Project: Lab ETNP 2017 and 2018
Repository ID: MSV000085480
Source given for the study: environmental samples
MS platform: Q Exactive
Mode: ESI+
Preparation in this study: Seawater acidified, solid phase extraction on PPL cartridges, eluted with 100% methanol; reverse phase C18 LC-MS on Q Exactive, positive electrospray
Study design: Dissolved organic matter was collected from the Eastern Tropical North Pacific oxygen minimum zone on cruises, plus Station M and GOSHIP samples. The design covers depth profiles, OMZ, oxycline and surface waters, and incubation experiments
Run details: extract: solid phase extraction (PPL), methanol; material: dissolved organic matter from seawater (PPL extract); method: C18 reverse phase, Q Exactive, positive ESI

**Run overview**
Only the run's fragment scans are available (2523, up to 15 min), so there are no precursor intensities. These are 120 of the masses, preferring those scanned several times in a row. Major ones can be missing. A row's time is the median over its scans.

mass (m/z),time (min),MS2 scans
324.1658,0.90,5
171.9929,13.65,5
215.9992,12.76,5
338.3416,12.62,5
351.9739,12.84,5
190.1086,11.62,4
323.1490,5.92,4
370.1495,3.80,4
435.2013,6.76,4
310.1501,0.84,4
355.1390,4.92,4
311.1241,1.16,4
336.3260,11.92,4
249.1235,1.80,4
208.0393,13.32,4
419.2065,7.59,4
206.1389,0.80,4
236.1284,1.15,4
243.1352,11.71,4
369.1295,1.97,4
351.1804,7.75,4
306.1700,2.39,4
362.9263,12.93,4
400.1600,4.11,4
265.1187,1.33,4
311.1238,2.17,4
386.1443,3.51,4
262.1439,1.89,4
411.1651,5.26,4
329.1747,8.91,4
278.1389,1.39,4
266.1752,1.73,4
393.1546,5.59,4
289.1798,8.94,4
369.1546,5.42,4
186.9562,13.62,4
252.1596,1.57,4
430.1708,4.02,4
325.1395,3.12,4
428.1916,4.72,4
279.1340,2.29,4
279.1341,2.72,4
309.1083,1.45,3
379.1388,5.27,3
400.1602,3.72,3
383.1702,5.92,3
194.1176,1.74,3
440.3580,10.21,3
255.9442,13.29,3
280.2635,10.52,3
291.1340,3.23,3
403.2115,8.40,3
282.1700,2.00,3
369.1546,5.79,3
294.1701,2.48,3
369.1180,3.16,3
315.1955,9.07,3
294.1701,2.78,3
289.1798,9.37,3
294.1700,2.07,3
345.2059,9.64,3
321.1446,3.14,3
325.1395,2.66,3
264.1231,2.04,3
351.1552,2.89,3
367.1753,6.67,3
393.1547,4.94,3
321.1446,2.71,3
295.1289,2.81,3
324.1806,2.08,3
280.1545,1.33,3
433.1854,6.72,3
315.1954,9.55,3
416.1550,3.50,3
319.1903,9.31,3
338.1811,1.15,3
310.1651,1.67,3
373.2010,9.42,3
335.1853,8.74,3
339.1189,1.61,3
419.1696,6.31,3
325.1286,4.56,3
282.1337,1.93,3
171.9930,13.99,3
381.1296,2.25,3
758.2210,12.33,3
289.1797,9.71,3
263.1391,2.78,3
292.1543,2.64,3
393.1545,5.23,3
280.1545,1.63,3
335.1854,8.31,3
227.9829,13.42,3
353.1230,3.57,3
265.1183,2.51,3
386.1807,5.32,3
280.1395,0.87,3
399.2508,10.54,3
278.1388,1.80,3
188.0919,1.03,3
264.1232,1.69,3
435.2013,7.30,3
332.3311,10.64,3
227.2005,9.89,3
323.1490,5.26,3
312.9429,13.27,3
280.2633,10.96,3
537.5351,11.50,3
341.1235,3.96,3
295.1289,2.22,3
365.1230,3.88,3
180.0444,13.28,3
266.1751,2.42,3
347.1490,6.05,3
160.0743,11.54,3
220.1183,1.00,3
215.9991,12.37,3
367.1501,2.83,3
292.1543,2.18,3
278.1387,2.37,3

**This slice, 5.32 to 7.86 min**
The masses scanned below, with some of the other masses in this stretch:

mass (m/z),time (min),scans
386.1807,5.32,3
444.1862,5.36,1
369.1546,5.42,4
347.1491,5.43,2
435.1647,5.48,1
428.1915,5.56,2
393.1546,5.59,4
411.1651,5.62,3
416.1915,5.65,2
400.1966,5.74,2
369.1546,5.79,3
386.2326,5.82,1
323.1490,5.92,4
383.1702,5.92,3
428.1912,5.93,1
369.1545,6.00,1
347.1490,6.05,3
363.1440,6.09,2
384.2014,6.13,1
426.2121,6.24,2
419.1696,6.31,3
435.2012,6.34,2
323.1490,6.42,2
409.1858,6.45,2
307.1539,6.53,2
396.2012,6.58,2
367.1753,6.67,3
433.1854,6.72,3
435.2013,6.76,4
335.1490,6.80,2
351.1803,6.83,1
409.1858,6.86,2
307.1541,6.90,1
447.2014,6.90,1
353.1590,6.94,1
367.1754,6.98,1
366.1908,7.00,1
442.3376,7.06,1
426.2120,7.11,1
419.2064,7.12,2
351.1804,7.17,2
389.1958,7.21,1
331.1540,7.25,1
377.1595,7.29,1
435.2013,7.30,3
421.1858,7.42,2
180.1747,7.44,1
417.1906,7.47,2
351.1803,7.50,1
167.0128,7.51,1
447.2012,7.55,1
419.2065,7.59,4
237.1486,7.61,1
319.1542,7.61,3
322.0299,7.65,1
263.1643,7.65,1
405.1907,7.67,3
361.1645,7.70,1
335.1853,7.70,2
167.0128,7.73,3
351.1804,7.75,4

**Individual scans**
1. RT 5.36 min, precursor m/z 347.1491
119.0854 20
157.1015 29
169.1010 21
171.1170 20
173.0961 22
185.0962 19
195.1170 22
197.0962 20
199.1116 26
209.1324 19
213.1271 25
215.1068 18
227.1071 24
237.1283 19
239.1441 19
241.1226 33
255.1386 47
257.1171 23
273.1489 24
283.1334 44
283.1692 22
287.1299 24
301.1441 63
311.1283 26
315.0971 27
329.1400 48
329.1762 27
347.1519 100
Precursor loses 2 H2O to 311.1283, CH2O2 to 301.1441, CH2O2 + H2O to 283.1334, C2H2O3 to 273.1489. Low-mass fragments fit 171.1170 C13H15+, 169.1010 C13H13+, 157.1015 C12H13+, 119.0854 C9H11+. No confident formula. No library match.

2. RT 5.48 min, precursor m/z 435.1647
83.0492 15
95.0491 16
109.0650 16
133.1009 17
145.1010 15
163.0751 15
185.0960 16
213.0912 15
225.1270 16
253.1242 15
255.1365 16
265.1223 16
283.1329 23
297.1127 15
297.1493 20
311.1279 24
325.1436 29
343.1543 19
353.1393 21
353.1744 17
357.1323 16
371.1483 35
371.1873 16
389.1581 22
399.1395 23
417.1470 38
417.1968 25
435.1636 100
Tentative composition C22H27O9+.
Peak formulas, by exact mass: m/z 83.0492 C5H7O+; m/z 95.0491 C6H7O+; m/z 109.0650 C7H9O+; m/z 133.1009 C10H13+; m/z 145.1010 C11H13+; m/z 163.0751 C10H11O2+; m/z 185.0960 C13H13O+; m/z 213.0912 C14H13O2+; m/z 225.1270 C16H17O+; m/z 265.1223 C18H17O2+; m/z 283.1329 C18H19O3+; m/z 297.1127 C18H17O4+; m/z 297.1493 C19H21O3+; m/z 311.1279 C19H19O4+; m/z 325.1436 C20H21O4+; m/z 343.1543 C20H23O5+; m/z 353.1393 C21H21O5+; m/z 357.1323 C20H21O6+; m/z 371.1483 C21H23O6+; m/z 435.1636 precursor

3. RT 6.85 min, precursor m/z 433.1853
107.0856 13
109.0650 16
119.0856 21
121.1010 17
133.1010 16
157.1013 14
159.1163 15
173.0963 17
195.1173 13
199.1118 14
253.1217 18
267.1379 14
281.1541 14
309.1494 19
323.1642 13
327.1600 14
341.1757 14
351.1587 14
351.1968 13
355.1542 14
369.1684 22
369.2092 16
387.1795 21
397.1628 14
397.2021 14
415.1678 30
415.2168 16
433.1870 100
Tentative composition C23H29O8+.
Peak formulas, by exact mass: m/z 107.0856 C8H11+; m/z 109.0650 C7H9O+; m/z 119.0856 C9H11+; m/z 121.1010 C9H13+; m/z 133.1010 C10H13+; m/z 157.1013 C12H13+; m/z 159.1163 C12H15+; m/z 173.0963 C12H13O+; m/z 195.1173 C15H15+; m/z 199.1118 C14H15O+; m/z 253.1217 C17H17O2+; m/z 267.1379 C18H19O2+; m/z 281.1541 C19H21O2+; m/z 309.1494 C20H21O3+; m/z 323.1642 C21H23O3+; m/z 327.1600 C20H23O4+; m/z 341.1757 C21H25O4+; m/z 351.1587 C22H23O4+; m/z 355.1542 C21H23O5+; m/z 387.1795 C22H27O6+; m/z 433.1870 precursor

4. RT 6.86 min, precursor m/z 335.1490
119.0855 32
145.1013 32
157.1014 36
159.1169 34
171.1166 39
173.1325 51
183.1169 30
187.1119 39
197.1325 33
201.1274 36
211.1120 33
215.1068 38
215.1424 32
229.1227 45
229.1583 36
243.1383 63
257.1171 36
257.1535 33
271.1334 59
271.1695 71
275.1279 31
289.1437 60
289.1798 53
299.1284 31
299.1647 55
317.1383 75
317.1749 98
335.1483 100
C18H23O6+; most likely C18H22O6 as [M+H]+. No structure assigned.
Peak formulas, by exact mass: m/z 119.0855 C9H11+; m/z 145.1013 C11H13+; m/z 157.1014 C12H13+; m/z 159.1169 C12H15+; m/z 171.1166 C13H15+; m/z 173.1325 C13H17+; m/z 183.1169 C14H15+; m/z 187.1119 C13H15O+; m/z 197.1325 C15H17+; m/z 201.1274 C14H17O+; m/z 211.1120 C15H15O+; m/z 215.1068 C14H15O2+; m/z 215.1424 C15H19O+; m/z 229.1227 C15H17O2+; m/z 229.1583 C16H21O+; m/z 243.1383 C16H19O2+; m/z 257.1171 C16H17O3+; m/z 257.1535 C17H21O2+; m/z 271.1334 C17H19O3+; m/z 275.1279 C16H19O4+; m/z 289.1437 C17H21O4+; m/z 299.1284 C18H19O4+; m/z 317.1383 C18H21O5+; m/z 335.1483 precursor

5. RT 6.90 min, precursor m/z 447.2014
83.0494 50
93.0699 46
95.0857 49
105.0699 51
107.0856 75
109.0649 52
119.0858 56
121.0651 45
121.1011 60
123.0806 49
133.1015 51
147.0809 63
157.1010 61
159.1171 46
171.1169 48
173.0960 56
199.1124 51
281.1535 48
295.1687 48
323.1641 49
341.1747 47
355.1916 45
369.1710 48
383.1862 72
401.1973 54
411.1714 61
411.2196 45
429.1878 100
C24H31O8+; most likely C24H30O8 as [M+H]+. No structure assigned.
Peak formulas, by exact mass: m/z 83.0494 C5H7O+; m/z 93.0699 C7H9+; m/z 95.0857 C7H11+; m/z 105.0699 C8H9+; m/z 107.0856 C8H11+; m/z 109.0649 C7H9O+; m/z 119.0858 C9H11+; m/z 121.0651 C8H9O+; m/z 121.1011 C9H13+; m/z 123.0806 C8H11O+; m/z 133.1015 C10H13+; m/z 147.0809 C10H11O+; m/z 157.1010 C12H13+; m/z 159.1171 C12H15+; m/z 171.1169 C13H15+; m/z 173.0960 C12H13O+; m/z 199.1124 C14H15O+; m/z 281.1535 C19H21O2+; m/z 295.1687 C20H23O2+; m/z 323.1641 C21H23O3+; m/z 341.1747 C21H25O4+; m/z 355.1916 C22H27O4+; m/z 383.1862 C23H27O5+; m/z 401.1973 C23H29O6+

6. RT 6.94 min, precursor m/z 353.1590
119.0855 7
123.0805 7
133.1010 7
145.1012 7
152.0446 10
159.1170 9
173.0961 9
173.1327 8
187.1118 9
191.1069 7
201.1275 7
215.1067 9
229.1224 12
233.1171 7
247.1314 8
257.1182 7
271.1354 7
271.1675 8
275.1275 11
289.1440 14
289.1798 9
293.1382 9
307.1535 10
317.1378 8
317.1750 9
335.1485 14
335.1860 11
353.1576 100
C18H25O7+; most likely C18H24O7 as [M+H]+. No structure assigned.
Peak formulas, by exact mass: m/z 119.0855 C9H11+; m/z 123.0805 C8H11O+; m/z 133.1010 C10H13+; m/z 145.1012 C11H13+; m/z 159.1170 C12H15+; m/z 173.0961 C12H13O+; m/z 173.1327 C13H17+; m/z 187.1118 C13H15O+; m/z 191.1069 C12H15O2+; m/z 201.1275 C14H17O+; m/z 215.1067 C14H15O2+; m/z 229.1224 C15H17O2+; m/z 233.1171 C14H17O3+; m/z 257.1182 C16H17O3+; m/z 275.1275 C16H19O4+; m/z 289.1440 C17H21O4+; m/z 293.1382 C16H21O5+; m/z 307.1535 C17H23O5+; m/z 317.1378 C18H21O5+; m/z 335.1485 C18H23O6+; m/z 353.1576 precursor

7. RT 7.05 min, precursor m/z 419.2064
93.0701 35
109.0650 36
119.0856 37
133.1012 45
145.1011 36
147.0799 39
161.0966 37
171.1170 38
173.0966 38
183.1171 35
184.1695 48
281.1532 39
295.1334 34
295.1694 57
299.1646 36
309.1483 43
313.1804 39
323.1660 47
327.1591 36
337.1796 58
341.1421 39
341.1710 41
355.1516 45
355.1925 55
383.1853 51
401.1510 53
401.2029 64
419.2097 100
Composition C23H31O7+; not identified further.
Peak formulas, by exact mass: m/z 93.0701 C7H9+; m/z 109.0650 C7H9O+; m/z 119.0856 C9H11+; m/z 133.1012 C10H13+; m/z 145.1011 C11H13+; m/z 147.0799 C10H11O+; m/z 161.0966 C11H13O+; m/z 171.1170 C13H15+; m/z 173.0966 C12H13O+; m/z 183.1171 C14H15+; m/z 281.1532 C19H21O2+; m/z 295.1694 C20H23O2+; m/z 299.1646 C19H23O3+; m/z 309.1483 C20H21O3+; m/z 313.1804 C20H25O3+; m/z 327.1591 C20H23O4+; m/z 337.1796 C22H25O3+; m/z 383.1853 C23H27O5+; m/z 419.2097 precursor

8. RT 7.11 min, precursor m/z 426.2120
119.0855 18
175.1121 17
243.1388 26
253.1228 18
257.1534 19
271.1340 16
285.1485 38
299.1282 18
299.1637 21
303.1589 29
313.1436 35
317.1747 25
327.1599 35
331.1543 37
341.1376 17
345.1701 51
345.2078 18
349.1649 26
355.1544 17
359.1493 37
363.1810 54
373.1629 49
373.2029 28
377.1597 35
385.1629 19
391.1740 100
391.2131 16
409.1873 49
C21H32NO8+; most likely C21H28O8 as [M+NH4]+. No structure assigned.
Peak formulas, by exact mass: m/z 119.0855 C9H11+; m/z 175.1121 C12H15O+; m/z 243.1388 C16H19O2+; m/z 257.1534 C17H21O2+; m/z 285.1485 C18H21O3+; m/z 299.1282 C18H19O4+; m/z 299.1637 C19H23O3+; m/z 303.1589 C18H23O4+; m/z 313.1436 C19H21O4+; m/z 317.1747 C19H25O4+; m/z 327.1599 C20H23O4+; m/z 331.1543 C19H23O5+; m/z 341.1376 C20H21O5+; m/z 345.1701 C20H25O5+; m/z 349.1649 C19H25O6+; m/z 355.1544 C21H23O5+; m/z 359.1493 C20H23O6+; m/z 363.1810 C20H27O6+; m/z 377.1597 C20H25O7+

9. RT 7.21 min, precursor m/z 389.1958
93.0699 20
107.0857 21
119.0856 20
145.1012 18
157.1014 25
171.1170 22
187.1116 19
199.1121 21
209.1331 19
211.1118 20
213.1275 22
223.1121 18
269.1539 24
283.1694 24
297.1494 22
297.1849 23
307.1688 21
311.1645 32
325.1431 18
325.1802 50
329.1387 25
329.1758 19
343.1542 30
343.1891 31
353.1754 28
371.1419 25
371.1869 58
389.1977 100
C22H29O6+; most likely C22H28O6 as [M+H]+. No structure assigned.
Chance of each structure for C22H28O6 [M+H]+: Quassin, COC1=CC(C)C2CC3OC(=O)CC4C(C)=C(OC)C(=O)C(C2(C)C1=O)C34C (0.29); COC1=CC(C)C2CC3OC(=O)C=C4C(C)C5OCOC5C(C43C)C2(C)C1=O (0.11); COC1=CC(C)C2CC3OC(=O)CC4C(C)=C(CO)C(=O)C(C2(C)C1=O)C34C (0.03); none of these (0.57)
Peak formulas, by exact mass: m/z 93.0699 C7H9+; m/z 107.0857 C8H11+; m/z 119.0856 C9H11+; m/z 145.1012 C11H13+; m/z 157.1014 C12H13+; m/z 171.1170 C13H15+; m/z 187.1116 C13H15O+; m/z 199.1121 C14H15O+; m/z 209.1331 C16H17+; m/z 211.1118 C15H15O+; m/z 213.1275 C15H17O+; m/z 223.1121 C16H15O+; m/z 269.1539 C18H21O2+; m/z 283.1694 C19H23O2+; m/z 297.1494 C19H21O3+; m/z 297.1849 C20H25O2+; m/z 307.1688 C21H23O2+; m/z 311.1645 C20H23O3+; m/z 325.1431 C20H21O4+; m/z 325.1802 C21H25O3+; m/z 329.1387 C19H21O5+; m/z 329.1758 C20H25O4+; m/z 343.1542 C20H23O5+; m/z 353.1754 C22H25O4+; m/z 389.1977 precursor

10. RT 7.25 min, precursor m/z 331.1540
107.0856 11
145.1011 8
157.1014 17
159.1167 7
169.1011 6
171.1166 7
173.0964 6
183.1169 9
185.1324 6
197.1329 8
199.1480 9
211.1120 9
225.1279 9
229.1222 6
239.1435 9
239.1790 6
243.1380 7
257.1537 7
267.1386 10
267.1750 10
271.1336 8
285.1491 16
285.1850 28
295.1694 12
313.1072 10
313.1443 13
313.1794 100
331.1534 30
Composition C19H23O5+; not identified further.

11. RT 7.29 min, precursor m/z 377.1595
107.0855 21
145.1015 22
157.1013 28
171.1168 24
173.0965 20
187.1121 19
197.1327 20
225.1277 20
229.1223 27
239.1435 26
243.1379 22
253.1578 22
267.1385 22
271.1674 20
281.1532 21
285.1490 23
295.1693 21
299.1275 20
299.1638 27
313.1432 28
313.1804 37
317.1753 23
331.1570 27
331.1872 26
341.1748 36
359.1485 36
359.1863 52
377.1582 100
Composition C20H25O7+; not identified further.
Peak formulas, by exact mass: m/z 107.0855 C8H11+; m/z 145.1015 C11H13+; m/z 157.1013 C12H13+; m/z 171.1168 C13H15+; m/z 173.0965 C12H13O+; m/z 187.1121 C13H15O+; m/z 197.1327 C15H17+; m/z 225.1277 C16H17O+; m/z 229.1223 C15H17O2+; m/z 239.1435 C17H19O+; m/z 243.1379 C16H19O2+; m/z 253.1578 C18H21O+; m/z 267.1385 C18H19O2+; m/z 281.1532 C19H21O2+; m/z 285.1490 C18H21O3+; m/z 299.1275 C18H19O4+; m/z 299.1638 C19H23O3+; m/z 313.1432 C19H21O4+; m/z 359.1485 C20H23O6+; m/z 377.1582 precursor

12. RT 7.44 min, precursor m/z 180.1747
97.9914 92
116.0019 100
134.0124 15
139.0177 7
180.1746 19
Composition C12H22N+; not identified further. A better scan would help confirm this. Much of the strong signal is not assigned to this ion.

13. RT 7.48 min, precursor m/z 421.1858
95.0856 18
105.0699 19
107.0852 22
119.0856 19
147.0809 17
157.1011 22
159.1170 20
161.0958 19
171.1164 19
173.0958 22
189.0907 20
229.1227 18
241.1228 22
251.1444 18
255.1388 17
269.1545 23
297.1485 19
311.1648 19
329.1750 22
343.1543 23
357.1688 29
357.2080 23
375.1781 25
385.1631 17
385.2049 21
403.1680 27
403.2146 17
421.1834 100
C22H29O8+; most likely C22H28O8 as [M+H]+. No structure assigned.
Peak formulas, by exact mass: m/z 95.0856 C7H11+; m/z 105.0699 C8H9+; m/z 107.0852 C8H11+; m/z 119.0856 C9H11+; m/z 147.0809 C10H11O+; m/z 157.1011 C12H13+; m/z 159.1170 C12H15+; m/z 161.0958 C11H13O+; m/z 171.1164 C13H15+; m/z 173.0958 C12H13O+; m/z 189.0907 C12H13O2+; m/z 229.1227 C15H17O2+; m/z 241.1228 C16H17O2+; m/z 255.1388 C17H19O2+; m/z 269.1545 C18H21O2+; m/z 297.1485 C19H21O3+; m/z 311.1648 C20H23O3+; m/z 329.1750 C20H25O4+; m/z 343.1543 C20H23O5+; m/z 357.1688 C21H25O5+; m/z 421.1834 precursor

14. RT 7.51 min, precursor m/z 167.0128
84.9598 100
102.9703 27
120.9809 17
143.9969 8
Reads as inorganic or metal-containing ion.

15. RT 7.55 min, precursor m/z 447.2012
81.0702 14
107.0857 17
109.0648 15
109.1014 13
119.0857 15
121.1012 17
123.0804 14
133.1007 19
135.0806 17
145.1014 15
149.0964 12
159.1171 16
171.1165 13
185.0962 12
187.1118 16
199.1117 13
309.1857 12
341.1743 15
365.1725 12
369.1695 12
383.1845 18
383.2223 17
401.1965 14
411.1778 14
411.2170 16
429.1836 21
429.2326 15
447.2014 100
Composition C24H31O8+; not identified further.
Peak formulas, by exact mass: m/z 81.0702 C6H9+; m/z 107.0857 C8H11+; m/z 109.0648 C7H9O+; m/z 109.1014 C8H13+; m/z 119.0857 C9H11+; m/z 121.1012 C9H13+; m/z 123.0804 C8H11O+; m/z 133.1007 C10H13+; m/z 135.0806 C9H11O+; m/z 145.1014 C11H13+; m/z 149.0964 C10H13O+; m/z 159.1171 C12H15+; m/z 171.1165 C13H15+; m/z 185.0962 C13H13O+; m/z 187.1118 C13H15O+; m/z 199.1117 C14H15O+; m/z 309.1857 C21H25O2+; m/z 341.1743 C21H25O4+; m/z 369.1695 C22H25O5+; m/z 383.1845 C23H27O5+; m/z 401.1965 C23H29O6+; m/z 447.2014 precursor

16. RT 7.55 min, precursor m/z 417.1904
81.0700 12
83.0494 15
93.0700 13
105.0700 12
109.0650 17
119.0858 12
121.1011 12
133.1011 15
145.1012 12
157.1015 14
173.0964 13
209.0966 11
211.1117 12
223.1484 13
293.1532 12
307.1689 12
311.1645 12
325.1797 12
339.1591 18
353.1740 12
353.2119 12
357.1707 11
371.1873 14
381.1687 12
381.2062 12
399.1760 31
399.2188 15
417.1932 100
C23H29O7+; most likely C23H28O7 as [M+H]+. No structure assigned.
Peak formulas, by exact mass: m/z 81.0700 C6H9+; m/z 83.0494 C5H7O+; m/z 93.0700 C7H9+; m/z 105.0700 C8H9+; m/z 109.0650 C7H9O+; m/z 119.0858 C9H11+; m/z 121.1011 C9H13+; m/z 133.1011 C10H13+; m/z 145.1012 C11H13+; m/z 157.1015 C12H13+; m/z 173.0964 C12H13O+; m/z 209.0966 C15H13O+; m/z 211.1117 C15H15O+; m/z 223.1484 C17H19+; m/z 293.1532 C20H21O2+; m/z 307.1689 C21H23O2+; m/z 311.1645 C20H23O3+; m/z 325.1797 C21H25O3+; m/z 339.1591 C21H23O4+; m/z 353.1740 C22H25O4+; m/z 357.1707 C21H25O5+; m/z 381.1687 C23H25O5+; m/z 417.1932 precursor

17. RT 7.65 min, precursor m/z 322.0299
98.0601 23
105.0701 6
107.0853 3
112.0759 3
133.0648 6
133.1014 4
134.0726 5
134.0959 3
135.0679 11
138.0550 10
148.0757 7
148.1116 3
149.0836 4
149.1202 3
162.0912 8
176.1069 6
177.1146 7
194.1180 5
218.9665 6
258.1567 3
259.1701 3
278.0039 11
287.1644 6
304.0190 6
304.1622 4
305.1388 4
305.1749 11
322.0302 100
Precursor loses H2O to 304.0190. Low-mass fragments fit 112.0759 C6H10NO+, 107.0853 C8H11+, 105.0701 C8H9+, 98.0601 C5H8NO+. No confident formula. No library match.

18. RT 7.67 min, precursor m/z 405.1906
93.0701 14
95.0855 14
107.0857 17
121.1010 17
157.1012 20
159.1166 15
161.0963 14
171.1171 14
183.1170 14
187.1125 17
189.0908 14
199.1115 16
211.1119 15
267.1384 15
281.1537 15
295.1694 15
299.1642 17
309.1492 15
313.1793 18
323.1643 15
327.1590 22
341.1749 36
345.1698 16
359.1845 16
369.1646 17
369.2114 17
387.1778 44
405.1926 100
C22H29O7+; most likely C22H28O7 as [M+H]+. No structure assigned.
Peak formulas, by exact mass: m/z 93.0701 C7H9+; m/z 95.0855 C7H11+; m/z 107.0857 C8H11+; m/z 121.1010 C9H13+; m/z 157.1012 C12H13+; m/z 159.1166 C12H15+; m/z 161.0963 C11H13O+; m/z 171.1171 C13H15+; m/z 183.1170 C14H15+; m/z 187.1125 C13H15O+; m/z 189.0908 C12H13O2+; m/z 199.1115 C14H15O+; m/z 211.1119 C15H15O+; m/z 267.1384 C18H19O2+; m/z 281.1537 C19H21O2+; m/z 295.1694 C20H23O2+; m/z 299.1642 C19H23O3+; m/z 309.1492 C20H21O3+; m/z 313.1793 C20H25O3+; m/z 323.1643 C21H23O3+; m/z 327.1590 C20H23O4+; m/z 341.1749 C21H25O4+; m/z 345.1698 C20H25O5+; m/z 359.1845 C21H27O5+; m/z 405.1926 precursor

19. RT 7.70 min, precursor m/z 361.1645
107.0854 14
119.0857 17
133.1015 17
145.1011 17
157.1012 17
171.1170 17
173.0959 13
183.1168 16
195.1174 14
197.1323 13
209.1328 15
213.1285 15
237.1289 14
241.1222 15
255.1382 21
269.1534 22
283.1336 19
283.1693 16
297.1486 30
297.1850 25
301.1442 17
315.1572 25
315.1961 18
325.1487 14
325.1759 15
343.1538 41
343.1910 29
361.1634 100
C20H25O6+; most likely C20H24O6 as [M+H]+. No structure assigned.
Peak formulas, by exact mass: m/z 107.0854 C8H11+; m/z 119.0857 C9H11+; m/z 133.1015 C10H13+; m/z 145.1011 C11H13+; m/z 157.1012 C12H13+; m/z 171.1170 C13H15+; m/z 173.0959 C12H13O+; m/z 183.1168 C14H15+; m/z 195.1174 C15H15+; m/z 197.1323 C15H17+; m/z 209.1328 C16H17+; m/z 213.1285 C15H17O+; m/z 241.1222 C16H17O2+; m/z 255.1382 C17H19O2+; m/z 269.1534 C18H21O2+; m/z 283.1336 C18H19O3+; m/z 283.1693 C19H23O2+; m/z 297.1486 C19H21O3+; m/z 301.1442 C18H21O4+; m/z 343.1538 C20H23O5+; m/z 361.1634 precursor

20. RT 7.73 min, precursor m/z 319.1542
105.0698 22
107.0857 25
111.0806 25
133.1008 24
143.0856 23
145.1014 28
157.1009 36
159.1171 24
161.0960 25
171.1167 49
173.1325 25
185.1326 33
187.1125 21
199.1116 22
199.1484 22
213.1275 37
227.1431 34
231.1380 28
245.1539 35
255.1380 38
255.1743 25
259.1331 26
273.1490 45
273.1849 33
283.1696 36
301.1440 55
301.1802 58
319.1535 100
Composition C18H23O5+; not identified further.
Peak formulas, by exact mass: m/z 105.0698 C8H9+; m/z 107.0857 C8H11+; m/z 111.0806 C7H11O+; m/z 133.1008 C10H13+; m/z 143.0856 C11H11+; m/z 145.1014 C11H13+; m/z 157.1009 C12H13+; m/z 159.1171 C12H15+; m/z 161.0960 C11H13O+; m/z 171.1167 C13H15+; m/z 173.1325 C13H17+; m/z 185.1326 C14H17+; m/z 187.1125 C13H15O+; m/z 199.1116 C14H15O+; m/z 199.1484 C15H19+; m/z 213.1275 C15H17O+; m/z 227.1431 C16H19O+; m/z 231.1380 C15H19O2+; m/z 245.1539 C16H21O2+; m/z 255.1380 C17H19O2+; m/z 259.1331 C16H19O3+; m/z 273.1490 C17H21O3+; m/z 301.1440 C18H21O4+; m/z 319.1535 precursor

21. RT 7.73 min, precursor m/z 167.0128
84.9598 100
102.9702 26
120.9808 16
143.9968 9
Reads as inorganic or metal-containing ion.

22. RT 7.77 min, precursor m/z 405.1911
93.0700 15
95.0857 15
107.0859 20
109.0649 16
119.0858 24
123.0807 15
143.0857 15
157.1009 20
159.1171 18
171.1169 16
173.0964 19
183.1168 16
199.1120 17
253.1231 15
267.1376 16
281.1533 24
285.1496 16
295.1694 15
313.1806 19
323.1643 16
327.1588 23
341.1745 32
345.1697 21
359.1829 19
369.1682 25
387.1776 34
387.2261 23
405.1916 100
C22H29O7+; most likely C22H28O7 as [M+H]+. No structure assigned.
Peak formulas, by exact mass: m/z 93.0700 C7H9+; m/z 95.0857 C7H11+; m/z 107.0859 C8H11+; m/z 109.0649 C7H9O+; m/z 119.0858 C9H11+; m/z 123.0807 C8H11O+; m/z 143.0857 C11H11+; m/z 157.1009 C12H13+; m/z 159.1171 C12H15+; m/z 171.1169 C13H15+; m/z 173.0964 C12H13O+; m/z 183.1168 C14H15+; m/z 199.1120 C14H15O+; m/z 253.1231 C17H17O2+; m/z 267.1376 C18H19O2+; m/z 281.1533 C19H21O2+; m/z 285.1496 C18H21O3+; m/z 295.1694 C20H23O2+; m/z 313.1806 C20H25O3+; m/z 323.1643 C21H23O3+; m/z 327.1588 C20H23O4+; m/z 341.1745 C21H25O4+; m/z 345.1697 C20H25O5+; m/z 405.1916 precursor

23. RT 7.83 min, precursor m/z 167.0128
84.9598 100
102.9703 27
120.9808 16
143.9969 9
Reads as inorganic or metal-containing ion.

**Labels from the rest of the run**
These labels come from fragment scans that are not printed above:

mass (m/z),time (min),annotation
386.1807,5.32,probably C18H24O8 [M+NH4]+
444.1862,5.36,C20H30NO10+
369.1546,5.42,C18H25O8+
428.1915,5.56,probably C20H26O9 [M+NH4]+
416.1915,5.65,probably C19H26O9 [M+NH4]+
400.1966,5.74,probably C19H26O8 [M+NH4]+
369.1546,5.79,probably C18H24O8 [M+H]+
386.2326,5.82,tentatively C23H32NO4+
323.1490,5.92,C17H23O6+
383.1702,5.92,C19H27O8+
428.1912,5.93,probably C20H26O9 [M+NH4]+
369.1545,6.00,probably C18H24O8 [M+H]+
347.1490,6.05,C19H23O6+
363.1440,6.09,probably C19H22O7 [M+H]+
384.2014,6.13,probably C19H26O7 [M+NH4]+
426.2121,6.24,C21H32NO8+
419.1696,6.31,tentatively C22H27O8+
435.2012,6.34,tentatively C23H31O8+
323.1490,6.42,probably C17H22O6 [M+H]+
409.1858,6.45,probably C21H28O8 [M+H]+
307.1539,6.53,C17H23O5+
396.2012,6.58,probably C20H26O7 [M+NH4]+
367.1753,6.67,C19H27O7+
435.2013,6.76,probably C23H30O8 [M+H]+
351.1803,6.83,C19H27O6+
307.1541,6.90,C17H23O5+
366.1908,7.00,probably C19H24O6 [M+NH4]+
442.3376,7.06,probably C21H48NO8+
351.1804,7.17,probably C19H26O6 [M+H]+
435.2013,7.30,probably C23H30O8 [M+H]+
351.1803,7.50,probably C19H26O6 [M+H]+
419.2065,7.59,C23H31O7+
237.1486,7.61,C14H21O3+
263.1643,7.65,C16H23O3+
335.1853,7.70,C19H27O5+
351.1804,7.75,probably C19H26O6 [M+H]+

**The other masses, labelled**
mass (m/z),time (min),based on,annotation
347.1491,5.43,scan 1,unlabelled
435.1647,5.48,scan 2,tentatively C22H27O9+
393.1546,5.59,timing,probably [M+H-H2O]+ of the molecule that gives 428.1915 (C20H26O9)
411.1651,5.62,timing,probably [M+H]+ of the molecule that gives 428.1915 (C20H26O9)
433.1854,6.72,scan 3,tentatively C23H29O8+
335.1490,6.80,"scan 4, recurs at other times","probably C18H22O6 [M+H]+ (perhaps background, or a peak's tail)"
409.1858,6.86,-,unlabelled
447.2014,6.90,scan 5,probably C24H30O8 [M+H]+
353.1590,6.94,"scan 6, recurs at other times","probably C18H24O7 [M+H]+ (perhaps background, or a peak's tail)"
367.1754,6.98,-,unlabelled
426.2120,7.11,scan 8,probably C21H28O8 [M+NH4]+
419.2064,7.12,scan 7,C23H31O7+
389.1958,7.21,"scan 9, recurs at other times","probably C22H28O6 [M+H]+ (perhaps background, or a peak's tail)"
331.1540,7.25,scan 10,probably C19H23O5+
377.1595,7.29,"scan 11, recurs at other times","C20H25O7+ (perhaps background, or a peak's tail)"
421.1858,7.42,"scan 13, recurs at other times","probably C22H28O8 [M+H]+ (perhaps background, or a peak's tail)"
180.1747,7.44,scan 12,probably C12H22N+ (the spectrum may be mixed)
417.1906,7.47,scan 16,probably C23H28O7 [M+H]+
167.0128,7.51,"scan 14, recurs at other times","probably an inorganic or metal-containing ion (perhaps background, or a peak's tail)"
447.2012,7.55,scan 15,C24H31O8+
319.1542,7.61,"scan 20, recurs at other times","C18H23O5+ (perhaps background, or a peak's tail)"
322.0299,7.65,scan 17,unlabelled
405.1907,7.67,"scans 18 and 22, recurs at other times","probably C22H28O7 [M+H]+ (perhaps background, or a peak's tail)"
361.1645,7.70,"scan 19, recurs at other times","probably C20H24O6 [M+H]+ (perhaps background, or a peak's tail)"
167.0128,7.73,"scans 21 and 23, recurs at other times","probably an inorganic or metal-containing ion (perhaps background, or a peak's tail)"

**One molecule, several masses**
- At 5.56 min, 3 masses probably come from one molecule, C20H26O9: 428.1915 [M+NH4]+, 411.1651 [M+H]+ and 393.1546 [M+H-H2O]+.